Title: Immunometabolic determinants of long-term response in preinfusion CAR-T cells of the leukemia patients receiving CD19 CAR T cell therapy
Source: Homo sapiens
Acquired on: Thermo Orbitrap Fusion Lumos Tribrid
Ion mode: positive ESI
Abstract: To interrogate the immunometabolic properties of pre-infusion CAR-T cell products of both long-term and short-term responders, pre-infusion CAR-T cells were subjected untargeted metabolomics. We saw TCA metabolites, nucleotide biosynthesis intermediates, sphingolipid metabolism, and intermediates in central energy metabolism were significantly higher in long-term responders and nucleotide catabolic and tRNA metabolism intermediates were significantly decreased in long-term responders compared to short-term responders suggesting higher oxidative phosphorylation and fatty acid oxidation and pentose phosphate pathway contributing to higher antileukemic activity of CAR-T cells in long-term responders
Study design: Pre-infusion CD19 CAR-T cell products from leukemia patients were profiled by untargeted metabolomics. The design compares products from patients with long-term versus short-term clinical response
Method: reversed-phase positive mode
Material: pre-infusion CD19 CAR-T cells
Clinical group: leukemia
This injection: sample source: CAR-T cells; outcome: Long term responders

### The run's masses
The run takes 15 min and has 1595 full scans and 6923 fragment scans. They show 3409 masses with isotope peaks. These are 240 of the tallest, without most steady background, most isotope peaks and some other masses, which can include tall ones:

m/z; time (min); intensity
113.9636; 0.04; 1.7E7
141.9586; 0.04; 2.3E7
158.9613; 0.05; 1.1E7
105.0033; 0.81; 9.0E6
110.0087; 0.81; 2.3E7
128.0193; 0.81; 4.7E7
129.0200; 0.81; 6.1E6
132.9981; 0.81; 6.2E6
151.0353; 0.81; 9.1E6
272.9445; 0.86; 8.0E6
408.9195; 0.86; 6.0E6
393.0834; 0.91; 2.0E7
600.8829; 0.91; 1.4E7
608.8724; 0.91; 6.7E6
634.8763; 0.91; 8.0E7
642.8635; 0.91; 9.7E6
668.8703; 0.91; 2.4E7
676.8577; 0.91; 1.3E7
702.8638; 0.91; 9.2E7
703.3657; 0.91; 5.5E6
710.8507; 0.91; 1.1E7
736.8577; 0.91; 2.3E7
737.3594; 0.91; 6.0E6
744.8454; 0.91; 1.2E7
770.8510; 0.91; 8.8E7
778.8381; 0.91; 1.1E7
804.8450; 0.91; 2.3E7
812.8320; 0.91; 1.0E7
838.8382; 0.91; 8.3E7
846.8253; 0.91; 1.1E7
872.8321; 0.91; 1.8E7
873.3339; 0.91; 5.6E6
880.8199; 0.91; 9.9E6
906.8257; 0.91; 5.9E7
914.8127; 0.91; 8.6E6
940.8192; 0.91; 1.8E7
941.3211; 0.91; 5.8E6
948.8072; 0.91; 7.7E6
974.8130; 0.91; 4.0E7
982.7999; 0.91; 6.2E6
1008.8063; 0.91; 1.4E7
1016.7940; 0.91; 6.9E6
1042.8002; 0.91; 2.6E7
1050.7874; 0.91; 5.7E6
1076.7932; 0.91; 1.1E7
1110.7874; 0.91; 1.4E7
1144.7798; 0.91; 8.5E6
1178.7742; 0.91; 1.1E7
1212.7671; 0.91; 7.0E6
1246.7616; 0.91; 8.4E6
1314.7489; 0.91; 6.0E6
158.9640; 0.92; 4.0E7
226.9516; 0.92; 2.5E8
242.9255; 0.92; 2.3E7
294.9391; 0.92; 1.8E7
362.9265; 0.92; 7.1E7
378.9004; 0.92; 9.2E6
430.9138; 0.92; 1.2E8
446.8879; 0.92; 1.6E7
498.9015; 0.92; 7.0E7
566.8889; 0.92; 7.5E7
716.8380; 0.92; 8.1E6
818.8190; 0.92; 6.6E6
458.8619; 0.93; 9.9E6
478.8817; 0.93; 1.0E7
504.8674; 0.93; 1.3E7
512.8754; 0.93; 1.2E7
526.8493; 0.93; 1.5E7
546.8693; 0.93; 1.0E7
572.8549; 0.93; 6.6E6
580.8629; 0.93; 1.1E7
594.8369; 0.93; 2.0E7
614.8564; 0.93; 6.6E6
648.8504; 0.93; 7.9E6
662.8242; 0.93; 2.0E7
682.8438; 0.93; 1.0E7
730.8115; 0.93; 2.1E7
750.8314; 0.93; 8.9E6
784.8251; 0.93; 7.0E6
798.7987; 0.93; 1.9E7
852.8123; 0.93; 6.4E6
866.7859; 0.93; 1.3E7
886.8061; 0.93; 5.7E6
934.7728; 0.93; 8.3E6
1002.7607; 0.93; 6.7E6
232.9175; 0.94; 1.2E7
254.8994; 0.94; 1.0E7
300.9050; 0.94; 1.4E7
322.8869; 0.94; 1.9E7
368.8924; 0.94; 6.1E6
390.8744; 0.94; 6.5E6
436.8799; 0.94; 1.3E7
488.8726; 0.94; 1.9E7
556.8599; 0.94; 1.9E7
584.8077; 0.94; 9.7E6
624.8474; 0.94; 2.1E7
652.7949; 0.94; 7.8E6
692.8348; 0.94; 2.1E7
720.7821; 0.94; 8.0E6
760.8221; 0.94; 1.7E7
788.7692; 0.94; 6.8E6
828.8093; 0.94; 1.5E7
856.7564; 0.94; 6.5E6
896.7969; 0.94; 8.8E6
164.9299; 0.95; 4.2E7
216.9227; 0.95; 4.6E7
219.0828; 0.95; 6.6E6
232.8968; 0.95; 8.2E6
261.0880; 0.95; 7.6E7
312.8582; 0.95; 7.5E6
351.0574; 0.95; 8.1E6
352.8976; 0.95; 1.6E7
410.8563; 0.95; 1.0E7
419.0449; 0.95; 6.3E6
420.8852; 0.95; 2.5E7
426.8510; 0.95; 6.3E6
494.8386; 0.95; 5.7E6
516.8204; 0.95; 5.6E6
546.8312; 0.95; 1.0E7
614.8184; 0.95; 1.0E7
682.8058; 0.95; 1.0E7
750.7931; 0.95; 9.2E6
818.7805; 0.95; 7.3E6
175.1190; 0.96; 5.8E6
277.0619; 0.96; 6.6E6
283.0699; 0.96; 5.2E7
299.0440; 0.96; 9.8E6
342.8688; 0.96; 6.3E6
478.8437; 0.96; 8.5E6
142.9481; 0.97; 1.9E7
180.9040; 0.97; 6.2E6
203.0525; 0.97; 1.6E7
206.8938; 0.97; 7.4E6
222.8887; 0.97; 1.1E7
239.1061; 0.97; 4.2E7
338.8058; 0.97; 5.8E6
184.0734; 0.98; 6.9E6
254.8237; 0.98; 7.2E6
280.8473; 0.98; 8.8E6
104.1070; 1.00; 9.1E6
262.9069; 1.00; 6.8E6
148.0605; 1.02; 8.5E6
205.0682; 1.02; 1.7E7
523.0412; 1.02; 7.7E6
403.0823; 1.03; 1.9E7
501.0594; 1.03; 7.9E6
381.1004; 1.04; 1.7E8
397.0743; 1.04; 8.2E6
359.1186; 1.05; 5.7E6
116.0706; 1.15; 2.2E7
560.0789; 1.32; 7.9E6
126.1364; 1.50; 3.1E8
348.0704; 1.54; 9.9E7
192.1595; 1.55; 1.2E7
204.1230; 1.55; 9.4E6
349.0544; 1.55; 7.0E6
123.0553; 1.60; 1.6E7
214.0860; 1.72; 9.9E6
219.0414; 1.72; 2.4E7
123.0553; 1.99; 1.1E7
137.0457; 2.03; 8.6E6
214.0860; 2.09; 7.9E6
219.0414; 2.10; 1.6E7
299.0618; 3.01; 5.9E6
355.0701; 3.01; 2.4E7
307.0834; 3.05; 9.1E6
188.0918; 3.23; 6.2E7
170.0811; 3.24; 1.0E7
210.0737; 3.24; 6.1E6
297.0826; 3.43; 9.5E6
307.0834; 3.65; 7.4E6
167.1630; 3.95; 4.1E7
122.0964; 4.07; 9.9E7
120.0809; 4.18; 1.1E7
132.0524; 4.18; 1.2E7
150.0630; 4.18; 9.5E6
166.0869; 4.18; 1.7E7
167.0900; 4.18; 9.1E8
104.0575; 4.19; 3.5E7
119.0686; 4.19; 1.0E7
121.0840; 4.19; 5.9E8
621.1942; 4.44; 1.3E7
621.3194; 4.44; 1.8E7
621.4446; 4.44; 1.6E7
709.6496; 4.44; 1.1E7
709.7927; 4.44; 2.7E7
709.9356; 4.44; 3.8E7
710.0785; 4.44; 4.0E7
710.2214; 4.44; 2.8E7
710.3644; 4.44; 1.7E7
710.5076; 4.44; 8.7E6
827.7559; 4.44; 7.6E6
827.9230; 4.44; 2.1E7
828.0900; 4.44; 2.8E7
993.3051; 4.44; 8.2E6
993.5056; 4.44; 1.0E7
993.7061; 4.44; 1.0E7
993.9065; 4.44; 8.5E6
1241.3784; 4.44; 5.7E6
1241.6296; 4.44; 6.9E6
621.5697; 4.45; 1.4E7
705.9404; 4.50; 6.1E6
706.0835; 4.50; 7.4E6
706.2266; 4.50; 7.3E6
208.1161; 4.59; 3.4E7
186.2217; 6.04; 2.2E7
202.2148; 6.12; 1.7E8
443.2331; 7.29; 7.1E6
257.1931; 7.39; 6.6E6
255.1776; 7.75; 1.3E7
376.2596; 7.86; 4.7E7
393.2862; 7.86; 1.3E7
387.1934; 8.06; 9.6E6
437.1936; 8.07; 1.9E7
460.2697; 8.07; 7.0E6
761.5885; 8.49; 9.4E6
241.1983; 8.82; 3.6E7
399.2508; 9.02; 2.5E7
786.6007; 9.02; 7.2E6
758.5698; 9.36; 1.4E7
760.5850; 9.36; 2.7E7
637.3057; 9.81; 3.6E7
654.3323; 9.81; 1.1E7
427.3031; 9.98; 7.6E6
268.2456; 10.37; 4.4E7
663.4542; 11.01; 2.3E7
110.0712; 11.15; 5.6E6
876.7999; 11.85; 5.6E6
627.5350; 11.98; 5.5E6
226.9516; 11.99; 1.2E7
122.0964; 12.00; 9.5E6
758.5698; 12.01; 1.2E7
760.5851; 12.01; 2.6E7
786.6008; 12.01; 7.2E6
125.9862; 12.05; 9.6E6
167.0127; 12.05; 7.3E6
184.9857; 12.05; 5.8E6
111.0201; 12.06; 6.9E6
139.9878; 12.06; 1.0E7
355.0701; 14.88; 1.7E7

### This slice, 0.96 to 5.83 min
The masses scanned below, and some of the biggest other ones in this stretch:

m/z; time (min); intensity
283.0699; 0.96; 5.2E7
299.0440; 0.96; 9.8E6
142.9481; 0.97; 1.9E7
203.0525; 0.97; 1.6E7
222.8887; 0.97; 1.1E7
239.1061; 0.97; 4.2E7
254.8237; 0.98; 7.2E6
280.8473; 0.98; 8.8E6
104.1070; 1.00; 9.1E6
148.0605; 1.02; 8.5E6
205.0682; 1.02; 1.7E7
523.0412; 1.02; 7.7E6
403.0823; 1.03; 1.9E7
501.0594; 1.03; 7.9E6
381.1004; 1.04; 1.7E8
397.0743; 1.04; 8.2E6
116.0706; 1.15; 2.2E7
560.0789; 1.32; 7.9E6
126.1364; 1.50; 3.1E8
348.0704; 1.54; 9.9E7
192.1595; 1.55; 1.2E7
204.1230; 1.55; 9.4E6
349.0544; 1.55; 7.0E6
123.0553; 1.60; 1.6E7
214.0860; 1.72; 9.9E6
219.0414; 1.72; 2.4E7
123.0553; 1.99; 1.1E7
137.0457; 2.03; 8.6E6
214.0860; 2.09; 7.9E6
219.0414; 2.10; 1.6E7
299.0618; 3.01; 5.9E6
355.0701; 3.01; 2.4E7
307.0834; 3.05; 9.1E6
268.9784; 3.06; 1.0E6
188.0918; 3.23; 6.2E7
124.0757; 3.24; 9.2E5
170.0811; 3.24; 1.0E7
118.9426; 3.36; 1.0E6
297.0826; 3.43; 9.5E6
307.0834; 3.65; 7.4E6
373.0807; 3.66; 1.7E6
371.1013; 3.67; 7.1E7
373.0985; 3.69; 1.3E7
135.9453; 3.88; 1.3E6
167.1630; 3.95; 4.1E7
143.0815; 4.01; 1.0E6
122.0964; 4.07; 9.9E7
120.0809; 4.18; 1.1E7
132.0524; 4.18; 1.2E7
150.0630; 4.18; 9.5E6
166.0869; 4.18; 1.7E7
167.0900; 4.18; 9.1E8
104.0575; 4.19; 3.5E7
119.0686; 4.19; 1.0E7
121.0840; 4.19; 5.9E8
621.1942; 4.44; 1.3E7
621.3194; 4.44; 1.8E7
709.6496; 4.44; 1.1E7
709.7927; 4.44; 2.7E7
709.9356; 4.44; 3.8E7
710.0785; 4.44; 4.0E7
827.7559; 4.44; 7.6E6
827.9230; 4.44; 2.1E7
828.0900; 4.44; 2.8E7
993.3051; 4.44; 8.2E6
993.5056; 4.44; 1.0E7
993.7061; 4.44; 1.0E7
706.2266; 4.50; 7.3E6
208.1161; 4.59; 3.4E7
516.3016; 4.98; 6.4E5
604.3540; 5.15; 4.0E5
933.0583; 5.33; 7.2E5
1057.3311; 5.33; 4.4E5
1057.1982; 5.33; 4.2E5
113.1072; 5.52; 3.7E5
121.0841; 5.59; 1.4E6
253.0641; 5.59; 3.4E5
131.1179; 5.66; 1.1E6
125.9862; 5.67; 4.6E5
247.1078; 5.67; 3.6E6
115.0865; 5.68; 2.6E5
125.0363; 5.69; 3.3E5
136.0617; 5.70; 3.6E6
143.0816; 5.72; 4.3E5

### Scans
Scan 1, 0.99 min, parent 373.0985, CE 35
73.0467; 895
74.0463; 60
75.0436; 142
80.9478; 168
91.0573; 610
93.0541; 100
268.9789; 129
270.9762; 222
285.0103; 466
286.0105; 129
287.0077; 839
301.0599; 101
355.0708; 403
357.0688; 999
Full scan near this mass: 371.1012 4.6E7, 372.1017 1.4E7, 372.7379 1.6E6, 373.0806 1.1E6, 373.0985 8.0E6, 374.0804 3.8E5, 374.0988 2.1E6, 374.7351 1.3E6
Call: Reads as siloxane background ion.

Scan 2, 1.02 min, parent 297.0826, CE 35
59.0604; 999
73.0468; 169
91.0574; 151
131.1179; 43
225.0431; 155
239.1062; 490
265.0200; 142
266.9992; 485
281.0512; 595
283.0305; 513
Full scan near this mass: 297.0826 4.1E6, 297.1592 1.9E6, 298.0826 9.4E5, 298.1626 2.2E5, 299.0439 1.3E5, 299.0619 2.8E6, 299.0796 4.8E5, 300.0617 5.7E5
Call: Reads as siloxane background ion. This scan alone may not settle the call.

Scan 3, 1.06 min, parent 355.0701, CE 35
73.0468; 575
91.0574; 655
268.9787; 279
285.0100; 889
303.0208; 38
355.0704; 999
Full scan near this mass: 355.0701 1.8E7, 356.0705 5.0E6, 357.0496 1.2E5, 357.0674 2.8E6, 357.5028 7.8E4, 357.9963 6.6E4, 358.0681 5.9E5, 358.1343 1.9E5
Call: Reads as siloxane background ion.

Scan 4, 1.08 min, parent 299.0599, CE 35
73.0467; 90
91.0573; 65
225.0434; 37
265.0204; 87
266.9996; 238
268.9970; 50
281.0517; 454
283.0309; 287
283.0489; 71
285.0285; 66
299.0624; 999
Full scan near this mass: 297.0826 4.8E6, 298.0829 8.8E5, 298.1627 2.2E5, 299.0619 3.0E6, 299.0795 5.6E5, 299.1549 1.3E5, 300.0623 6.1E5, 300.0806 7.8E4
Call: Reads as metal adduct ion.

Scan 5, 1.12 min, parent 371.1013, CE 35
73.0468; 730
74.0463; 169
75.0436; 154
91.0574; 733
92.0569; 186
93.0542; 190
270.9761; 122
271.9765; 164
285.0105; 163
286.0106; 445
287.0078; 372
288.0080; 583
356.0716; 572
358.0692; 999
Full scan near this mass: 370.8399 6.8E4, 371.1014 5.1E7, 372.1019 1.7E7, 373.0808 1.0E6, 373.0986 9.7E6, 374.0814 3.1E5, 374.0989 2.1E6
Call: Reads as metal adduct ion.

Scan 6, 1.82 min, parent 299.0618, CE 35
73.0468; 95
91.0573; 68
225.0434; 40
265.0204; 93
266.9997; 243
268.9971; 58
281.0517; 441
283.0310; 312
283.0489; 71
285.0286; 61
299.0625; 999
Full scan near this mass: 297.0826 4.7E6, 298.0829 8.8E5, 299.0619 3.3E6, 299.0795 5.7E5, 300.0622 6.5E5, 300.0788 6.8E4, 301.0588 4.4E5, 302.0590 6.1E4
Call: Reads as metal adduct ion.

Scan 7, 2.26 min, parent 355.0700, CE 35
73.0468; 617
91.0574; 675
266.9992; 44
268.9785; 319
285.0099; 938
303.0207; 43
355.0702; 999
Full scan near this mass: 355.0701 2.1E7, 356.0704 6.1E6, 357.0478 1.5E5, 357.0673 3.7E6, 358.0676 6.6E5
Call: Reads as siloxane background ion.

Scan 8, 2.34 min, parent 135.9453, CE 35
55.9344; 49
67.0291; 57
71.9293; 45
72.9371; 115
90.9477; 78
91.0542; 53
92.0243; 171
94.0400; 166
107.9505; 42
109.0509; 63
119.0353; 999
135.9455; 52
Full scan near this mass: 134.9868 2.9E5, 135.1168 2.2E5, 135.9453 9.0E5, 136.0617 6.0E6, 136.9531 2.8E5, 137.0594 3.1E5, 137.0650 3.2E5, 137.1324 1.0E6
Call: No confident match or formula. The spectrum may be mixed.

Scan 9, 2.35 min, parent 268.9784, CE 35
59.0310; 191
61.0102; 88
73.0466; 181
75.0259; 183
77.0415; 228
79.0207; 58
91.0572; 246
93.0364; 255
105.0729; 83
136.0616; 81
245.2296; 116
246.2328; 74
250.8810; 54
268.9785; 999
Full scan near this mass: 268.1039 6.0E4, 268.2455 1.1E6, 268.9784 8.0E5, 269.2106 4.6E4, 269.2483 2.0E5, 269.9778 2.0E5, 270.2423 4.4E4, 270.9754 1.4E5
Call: No confident match or formula. The spectrum may be mixed.

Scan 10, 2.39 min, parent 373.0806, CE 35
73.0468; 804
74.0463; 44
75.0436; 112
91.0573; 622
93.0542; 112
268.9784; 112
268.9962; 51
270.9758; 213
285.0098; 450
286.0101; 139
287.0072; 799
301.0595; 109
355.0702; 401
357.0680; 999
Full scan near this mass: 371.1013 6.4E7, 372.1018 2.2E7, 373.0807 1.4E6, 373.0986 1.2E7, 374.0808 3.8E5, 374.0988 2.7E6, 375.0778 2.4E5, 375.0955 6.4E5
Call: Reads as siloxane background ion. The spectrum may be mixed.

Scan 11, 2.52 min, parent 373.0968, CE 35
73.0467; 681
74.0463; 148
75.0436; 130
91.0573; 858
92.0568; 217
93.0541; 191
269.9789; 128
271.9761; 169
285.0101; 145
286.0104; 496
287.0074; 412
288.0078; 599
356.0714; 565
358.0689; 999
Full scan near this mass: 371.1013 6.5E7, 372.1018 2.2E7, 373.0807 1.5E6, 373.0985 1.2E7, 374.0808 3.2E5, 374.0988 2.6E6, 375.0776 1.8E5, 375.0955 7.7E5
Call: Low-mass fragments fit 93.0541 C3H9O3+, 75.0436 C3H7O2+.

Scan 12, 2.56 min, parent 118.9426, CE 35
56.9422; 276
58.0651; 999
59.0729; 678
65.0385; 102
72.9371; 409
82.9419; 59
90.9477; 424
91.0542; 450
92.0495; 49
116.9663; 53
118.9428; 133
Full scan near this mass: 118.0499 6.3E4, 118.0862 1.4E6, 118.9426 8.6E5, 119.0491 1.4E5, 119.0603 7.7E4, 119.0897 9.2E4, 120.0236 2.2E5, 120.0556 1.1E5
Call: Likely iron adduct ion: FeCH3O3+.

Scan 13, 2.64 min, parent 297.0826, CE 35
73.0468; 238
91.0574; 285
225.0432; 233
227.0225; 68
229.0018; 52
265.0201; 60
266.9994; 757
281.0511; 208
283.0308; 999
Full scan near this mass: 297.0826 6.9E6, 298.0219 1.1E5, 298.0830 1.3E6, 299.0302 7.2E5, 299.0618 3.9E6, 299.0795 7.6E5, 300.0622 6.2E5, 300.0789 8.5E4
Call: Reads as siloxane background ion.

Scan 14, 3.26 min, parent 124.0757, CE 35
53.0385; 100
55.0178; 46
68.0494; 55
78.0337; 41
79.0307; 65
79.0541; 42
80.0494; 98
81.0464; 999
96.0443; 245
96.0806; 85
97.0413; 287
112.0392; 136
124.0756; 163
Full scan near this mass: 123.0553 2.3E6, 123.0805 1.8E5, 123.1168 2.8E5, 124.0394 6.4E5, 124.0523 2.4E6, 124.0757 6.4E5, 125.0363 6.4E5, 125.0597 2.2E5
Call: Ion C7H10NO+, likely [M+H]+ of C7H9NO; structure open. The spectrum may be mixed.

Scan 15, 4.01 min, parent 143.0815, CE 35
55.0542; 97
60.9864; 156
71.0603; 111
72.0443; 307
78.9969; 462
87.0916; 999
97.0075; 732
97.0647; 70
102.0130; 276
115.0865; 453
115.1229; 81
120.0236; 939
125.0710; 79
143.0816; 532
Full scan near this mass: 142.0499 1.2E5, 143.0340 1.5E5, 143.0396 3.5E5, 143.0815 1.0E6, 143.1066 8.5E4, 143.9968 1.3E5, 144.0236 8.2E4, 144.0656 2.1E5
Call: The ion is C6H11N2O2+.

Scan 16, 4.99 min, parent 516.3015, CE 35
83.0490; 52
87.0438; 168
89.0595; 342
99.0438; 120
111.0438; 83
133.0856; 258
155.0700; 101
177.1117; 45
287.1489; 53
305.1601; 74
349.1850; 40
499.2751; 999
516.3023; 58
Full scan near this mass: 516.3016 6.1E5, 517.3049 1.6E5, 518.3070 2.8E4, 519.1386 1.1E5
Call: Ion C22H46NO12+, likely [M+NH4]+ of C22H42O12; structure open.
Annotated peaks:
  m/z 516.3023 C22H46NO12+ (precursor)
  m/z 499.2751 C22H43O12+
  m/z 177.1117 C8H17O4+
  m/z 155.0700 C8H11O3+
  m/z 133.0856 C6H13O3+
  m/z 111.0438 C6H7O2+
  m/z 99.0438 C5H7O2+
  m/z 89.0595 C4H9O2+
  m/z 87.0438 C4H7O2+
  m/z 83.0490 C5H7O+
Possible structures for C22H42O12 [M+NH4]+ (probability):
  OCCOCCOCCOCCOC1COC2C(OCCOCCOCCOCCO)COC12 (0.35)
  O=C(CCCCC(=O)OCCOCCOCCOCCO)OCCOCCOCCOCCO (0.16)
  something else (0.49)

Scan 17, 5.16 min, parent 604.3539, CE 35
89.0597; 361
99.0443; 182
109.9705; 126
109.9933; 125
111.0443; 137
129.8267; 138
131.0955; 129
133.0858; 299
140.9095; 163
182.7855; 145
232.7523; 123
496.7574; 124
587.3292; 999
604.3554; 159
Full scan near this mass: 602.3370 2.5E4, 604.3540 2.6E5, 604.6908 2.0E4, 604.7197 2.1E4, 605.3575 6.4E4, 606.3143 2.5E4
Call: Low-mass fragments fit 133.0858 C6H13O3+, 111.0443 C6H7O2+, 99.0443 C5H7O2+, 89.0597 C4H9O2+.

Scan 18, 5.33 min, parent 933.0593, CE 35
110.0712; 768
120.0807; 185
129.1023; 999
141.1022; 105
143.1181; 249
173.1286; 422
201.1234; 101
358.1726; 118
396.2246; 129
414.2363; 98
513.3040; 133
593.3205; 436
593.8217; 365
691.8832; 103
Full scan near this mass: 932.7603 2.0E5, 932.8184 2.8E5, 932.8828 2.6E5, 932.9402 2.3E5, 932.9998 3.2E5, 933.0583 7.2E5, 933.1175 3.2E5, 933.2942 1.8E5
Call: Low-mass fragments fit 173.1286 C8H17N2O2+, 143.1181 C7H15N2O+, 141.1022 C7H13N2O+, 129.1023 C6H13N2O+, 120.0807 C8H10N+, 110.0712 C5H8N3+. The spectrum may be mixed.

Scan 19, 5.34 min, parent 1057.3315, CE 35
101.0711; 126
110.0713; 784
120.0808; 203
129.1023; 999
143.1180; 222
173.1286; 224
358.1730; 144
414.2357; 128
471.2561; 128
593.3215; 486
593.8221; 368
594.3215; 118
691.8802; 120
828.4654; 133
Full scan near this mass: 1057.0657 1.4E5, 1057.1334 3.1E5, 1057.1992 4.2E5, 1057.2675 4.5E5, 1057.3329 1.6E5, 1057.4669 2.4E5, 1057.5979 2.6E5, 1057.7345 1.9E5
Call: Low-mass fragments fit 173.1286 C8H17N2O2+, 143.1180 C7H15N2O+, 129.1023 C6H13N2O+, 120.0808 C8H10N+, 110.0713 C5H8N3+, 101.0711 C4H9N2O+. The spectrum may be mixed.

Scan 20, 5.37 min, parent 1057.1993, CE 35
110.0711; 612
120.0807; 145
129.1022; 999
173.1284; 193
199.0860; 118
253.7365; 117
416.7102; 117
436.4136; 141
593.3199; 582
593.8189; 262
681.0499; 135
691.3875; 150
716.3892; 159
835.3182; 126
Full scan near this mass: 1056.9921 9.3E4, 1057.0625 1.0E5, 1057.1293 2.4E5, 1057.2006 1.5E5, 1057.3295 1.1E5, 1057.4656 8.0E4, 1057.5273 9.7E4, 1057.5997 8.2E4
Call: Low-mass fragments fit 173.1284 C8H17N2O2+, 129.1022 C6H13N2O+, 120.0807 C8H10N+, 110.0711 C5H8N3+. The spectrum may be mixed.

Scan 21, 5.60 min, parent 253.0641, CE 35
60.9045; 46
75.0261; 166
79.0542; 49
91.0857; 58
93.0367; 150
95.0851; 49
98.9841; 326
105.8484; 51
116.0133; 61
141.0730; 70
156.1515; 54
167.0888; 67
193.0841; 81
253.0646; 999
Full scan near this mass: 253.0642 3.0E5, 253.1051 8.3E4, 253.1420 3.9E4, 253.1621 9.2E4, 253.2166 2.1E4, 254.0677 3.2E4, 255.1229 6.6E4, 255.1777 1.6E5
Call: Low-mass fragments fit 95.0851 C7H11+, 79.0542 C6H7+.

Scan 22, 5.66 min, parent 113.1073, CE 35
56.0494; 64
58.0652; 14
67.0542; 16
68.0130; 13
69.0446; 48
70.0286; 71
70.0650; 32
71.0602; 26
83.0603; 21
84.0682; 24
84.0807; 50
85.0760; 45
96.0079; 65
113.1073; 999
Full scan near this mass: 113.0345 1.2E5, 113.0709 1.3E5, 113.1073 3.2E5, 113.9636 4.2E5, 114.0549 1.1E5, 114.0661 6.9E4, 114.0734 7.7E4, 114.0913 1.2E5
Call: The ion is C6H13N2+. The spectrum may be mixed.
Annotated peaks:
  m/z 113.1073 C6H13N2+ (precursor)
  m/z 85.0760 C4H9N2+
  m/z 84.0807 C5H10N+
  m/z 83.0603 C4H7N2+
  m/z 71.0602 C3H7N2+
  m/z 70.0650 C4H8N+
  m/z 69.0446 C3H5N2+
  m/z 67.0542 C5H7+
  m/z 58.0652 C3H8N+
  m/z 56.0494 C3H6N+

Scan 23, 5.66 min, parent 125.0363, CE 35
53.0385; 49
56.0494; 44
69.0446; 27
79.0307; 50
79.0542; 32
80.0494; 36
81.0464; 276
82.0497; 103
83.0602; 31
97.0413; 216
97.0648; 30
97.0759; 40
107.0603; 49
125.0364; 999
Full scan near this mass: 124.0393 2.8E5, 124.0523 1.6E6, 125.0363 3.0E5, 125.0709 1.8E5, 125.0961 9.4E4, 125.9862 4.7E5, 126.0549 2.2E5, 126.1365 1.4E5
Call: The ion is C5H10KO+. Another ion of the same compound would help confirm this. The spectrum may be mixed.

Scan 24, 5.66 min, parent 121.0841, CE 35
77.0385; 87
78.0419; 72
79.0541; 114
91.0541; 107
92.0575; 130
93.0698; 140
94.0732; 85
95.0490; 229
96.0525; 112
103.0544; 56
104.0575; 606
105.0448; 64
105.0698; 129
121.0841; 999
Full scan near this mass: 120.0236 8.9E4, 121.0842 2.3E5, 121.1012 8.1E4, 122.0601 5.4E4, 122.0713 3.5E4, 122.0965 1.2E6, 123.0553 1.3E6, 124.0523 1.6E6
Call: Losses from the precursor: NH3 to 104.0575, HCN to 94.0732.

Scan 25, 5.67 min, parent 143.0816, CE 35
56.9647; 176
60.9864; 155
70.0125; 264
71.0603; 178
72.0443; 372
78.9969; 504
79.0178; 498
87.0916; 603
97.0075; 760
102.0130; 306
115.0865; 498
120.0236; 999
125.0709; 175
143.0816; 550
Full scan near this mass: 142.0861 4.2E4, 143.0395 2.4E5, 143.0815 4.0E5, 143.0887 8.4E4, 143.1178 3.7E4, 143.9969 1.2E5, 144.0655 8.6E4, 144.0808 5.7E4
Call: The ion is C6H11N2O2+. Some main peaks are unassigned, so the spectrum may be mixed. The spectrum may be mixed.

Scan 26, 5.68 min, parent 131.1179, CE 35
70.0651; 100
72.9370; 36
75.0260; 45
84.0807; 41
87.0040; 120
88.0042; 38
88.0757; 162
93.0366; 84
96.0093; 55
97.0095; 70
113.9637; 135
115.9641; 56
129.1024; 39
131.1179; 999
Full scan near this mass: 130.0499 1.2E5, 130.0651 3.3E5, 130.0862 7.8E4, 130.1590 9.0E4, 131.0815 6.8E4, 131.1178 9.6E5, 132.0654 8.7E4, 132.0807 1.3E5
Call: The ion is C6H15N2O+. May be an in-source fragment.

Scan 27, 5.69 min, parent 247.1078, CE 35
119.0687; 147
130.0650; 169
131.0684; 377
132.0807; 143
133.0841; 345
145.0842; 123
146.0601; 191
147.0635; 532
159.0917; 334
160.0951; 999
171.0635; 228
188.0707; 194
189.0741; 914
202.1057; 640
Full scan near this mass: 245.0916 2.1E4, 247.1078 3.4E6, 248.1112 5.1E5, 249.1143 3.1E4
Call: The ion is C13H15N2O3+. Some main peaks are unassigned, so the spectrum may be mixed.

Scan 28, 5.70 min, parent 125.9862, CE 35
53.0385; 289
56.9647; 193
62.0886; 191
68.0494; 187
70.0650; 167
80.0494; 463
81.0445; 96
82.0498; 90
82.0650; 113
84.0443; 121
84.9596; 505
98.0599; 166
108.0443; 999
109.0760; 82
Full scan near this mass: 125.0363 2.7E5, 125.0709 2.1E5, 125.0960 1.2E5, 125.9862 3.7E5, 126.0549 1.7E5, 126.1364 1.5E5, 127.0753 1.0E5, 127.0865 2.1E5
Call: Unassigned. The spectrum may be mixed.

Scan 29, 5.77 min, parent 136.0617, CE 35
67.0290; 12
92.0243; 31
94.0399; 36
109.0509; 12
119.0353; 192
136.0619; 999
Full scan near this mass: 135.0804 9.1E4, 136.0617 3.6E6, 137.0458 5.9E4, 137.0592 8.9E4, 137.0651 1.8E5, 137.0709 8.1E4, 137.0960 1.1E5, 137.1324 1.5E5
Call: [M+H]+ of Adenine (C5H5N5); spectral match. Nc1ncnc2[nH]cnc12. (Organoheterocyclic compounds > Imidazopyrimidines).
Annotated peaks:
  m/z 136.0619 C5H6N5+ (precursor)
  m/z 119.0353 C5H3N4+
  m/z 109.0509 C4H5N4+
  m/z 94.0399 C4H4N3+
  m/z 92.0243 C4H2N3+
  m/z 67.0290 C3H3N2+

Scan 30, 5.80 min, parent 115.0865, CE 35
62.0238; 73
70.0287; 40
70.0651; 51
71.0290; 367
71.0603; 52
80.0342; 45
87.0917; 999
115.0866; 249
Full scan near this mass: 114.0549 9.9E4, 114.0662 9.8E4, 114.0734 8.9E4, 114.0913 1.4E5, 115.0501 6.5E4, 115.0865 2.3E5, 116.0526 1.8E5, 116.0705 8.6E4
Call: Ion C5H11N2O+, likely [M+H]+ of C5H10N2O; structure open.
Annotated peaks:
  m/z 115.0866 C5H11N2O+ (precursor)
  m/z 87.0917 C4H11N2+
  m/z 71.0603 C3H7N2+
  m/z 70.0651 C4H8N+
  m/z 70.0287 C3H4NO+
Possible structures for C5H10N2O [M+H]+ (probability):
  1-piperazinecarboxaldehyde, O=CN1CCNCC1 (0.31)
  something else (0.69)

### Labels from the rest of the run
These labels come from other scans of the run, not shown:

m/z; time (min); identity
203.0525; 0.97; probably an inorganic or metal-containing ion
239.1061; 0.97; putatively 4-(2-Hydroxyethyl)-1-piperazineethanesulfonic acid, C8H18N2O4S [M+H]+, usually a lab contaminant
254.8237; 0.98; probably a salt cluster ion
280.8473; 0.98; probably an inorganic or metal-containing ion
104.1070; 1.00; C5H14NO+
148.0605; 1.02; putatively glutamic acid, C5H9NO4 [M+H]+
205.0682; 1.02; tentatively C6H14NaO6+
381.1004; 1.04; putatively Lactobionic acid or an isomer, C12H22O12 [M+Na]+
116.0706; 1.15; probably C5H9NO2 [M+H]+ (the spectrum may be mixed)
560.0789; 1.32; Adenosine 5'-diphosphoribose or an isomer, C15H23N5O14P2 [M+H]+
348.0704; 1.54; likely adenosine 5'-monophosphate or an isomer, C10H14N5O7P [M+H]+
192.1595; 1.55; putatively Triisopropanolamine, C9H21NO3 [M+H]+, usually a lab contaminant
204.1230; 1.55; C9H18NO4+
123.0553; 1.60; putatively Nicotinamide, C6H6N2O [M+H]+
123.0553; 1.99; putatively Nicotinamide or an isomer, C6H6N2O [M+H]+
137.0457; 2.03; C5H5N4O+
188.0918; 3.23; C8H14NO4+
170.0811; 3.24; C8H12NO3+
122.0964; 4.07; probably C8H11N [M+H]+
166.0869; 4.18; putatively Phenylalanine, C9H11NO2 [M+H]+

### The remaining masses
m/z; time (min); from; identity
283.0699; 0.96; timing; probably [M+2Na-H]+ of the molecule that gives 239.1061 (C8H18N2O4S), usually a lab contaminant
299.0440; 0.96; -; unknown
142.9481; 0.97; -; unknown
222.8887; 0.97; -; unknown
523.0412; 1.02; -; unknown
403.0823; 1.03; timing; probably [M+2Na-H]+ of the molecule that gives 381.1004 (putatively Lactobionic acid or an isomer)
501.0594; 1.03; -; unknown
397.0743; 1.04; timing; probably [M+K]+ of the molecule that gives 381.1004 (putatively Lactobionic acid or an isomer)
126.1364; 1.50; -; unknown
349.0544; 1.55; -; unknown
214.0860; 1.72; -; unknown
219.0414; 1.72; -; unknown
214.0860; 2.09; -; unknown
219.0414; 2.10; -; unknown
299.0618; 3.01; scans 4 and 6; probably a metal adduct ion
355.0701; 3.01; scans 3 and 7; probably a siloxane background ion
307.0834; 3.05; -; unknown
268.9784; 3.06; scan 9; unknown
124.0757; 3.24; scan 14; probably C7H9NO [M+H]+ (the spectrum may be mixed)
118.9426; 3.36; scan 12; probably an iron adduct ion
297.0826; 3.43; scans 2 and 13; probably a siloxane background ion
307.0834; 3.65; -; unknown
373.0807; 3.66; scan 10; probably a siloxane background ion
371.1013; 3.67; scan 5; probably a metal adduct ion
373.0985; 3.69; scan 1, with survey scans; probably an isotope peak of 371.1013
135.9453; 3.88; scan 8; unknown
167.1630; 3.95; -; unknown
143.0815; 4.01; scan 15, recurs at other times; probably C6H11N2O2+ (perhaps background, or a peak's tail)
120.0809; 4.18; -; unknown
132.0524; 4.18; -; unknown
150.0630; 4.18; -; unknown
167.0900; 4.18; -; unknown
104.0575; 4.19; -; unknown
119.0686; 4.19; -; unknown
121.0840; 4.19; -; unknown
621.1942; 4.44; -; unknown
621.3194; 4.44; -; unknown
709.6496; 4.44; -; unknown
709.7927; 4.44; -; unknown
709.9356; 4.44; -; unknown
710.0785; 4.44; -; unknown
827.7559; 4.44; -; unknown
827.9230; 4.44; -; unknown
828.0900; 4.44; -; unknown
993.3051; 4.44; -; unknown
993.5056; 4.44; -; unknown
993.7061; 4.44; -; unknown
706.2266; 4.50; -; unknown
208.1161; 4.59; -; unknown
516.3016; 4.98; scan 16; probably C22H42O12 [M+NH4]+
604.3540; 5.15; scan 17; unknown
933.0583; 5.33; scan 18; unknown
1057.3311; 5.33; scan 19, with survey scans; probably an isotope peak of 1056.9974
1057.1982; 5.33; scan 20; unknown
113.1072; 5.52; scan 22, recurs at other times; C6H13N2+ (the spectrum may be mixed) (perhaps background, or a peak's tail)
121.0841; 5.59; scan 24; unknown
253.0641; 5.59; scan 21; unknown
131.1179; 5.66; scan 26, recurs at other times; probably C6H15N2O+ (perhaps background, or a peak's tail)
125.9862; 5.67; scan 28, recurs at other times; unknown (perhaps background, or a peak's tail)
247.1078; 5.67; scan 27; probably C13H15N2O3+ (the spectrum may be mixed)
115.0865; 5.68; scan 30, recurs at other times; probably C5H10N2O [M+H]+ (perhaps background, or a peak's tail)
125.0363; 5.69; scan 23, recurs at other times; probably C5H10KO+ (the spectrum may be mixed) (perhaps background, or a peak's tail)
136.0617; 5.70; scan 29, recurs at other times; putatively Adenine, C5H5N5 [M+H]+ (perhaps background, or a peak's tail)
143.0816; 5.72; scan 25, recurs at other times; probably C6H11N2O2+ (the spectrum may be mixed) (perhaps background, or a peak's tail)

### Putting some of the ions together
- At 0.97 min, 2 masses probably come from one molecule, putatively 4-(2-Hydroxyethyl)-1-piperazineethanesulfonic acid (C8H18N2O4S), usually a lab contaminant: 239.1061 [M+H]+ and 283.0699 [M+2Na-H]+.
- At 1.04 min, 3 masses probably come from one molecule, putatively Lactobionic acid or an isomer (C12H22O12): 381.1004 [M+Na]+, 397.0743 [M+K]+ and 403.0823 [M+2Na-H]+.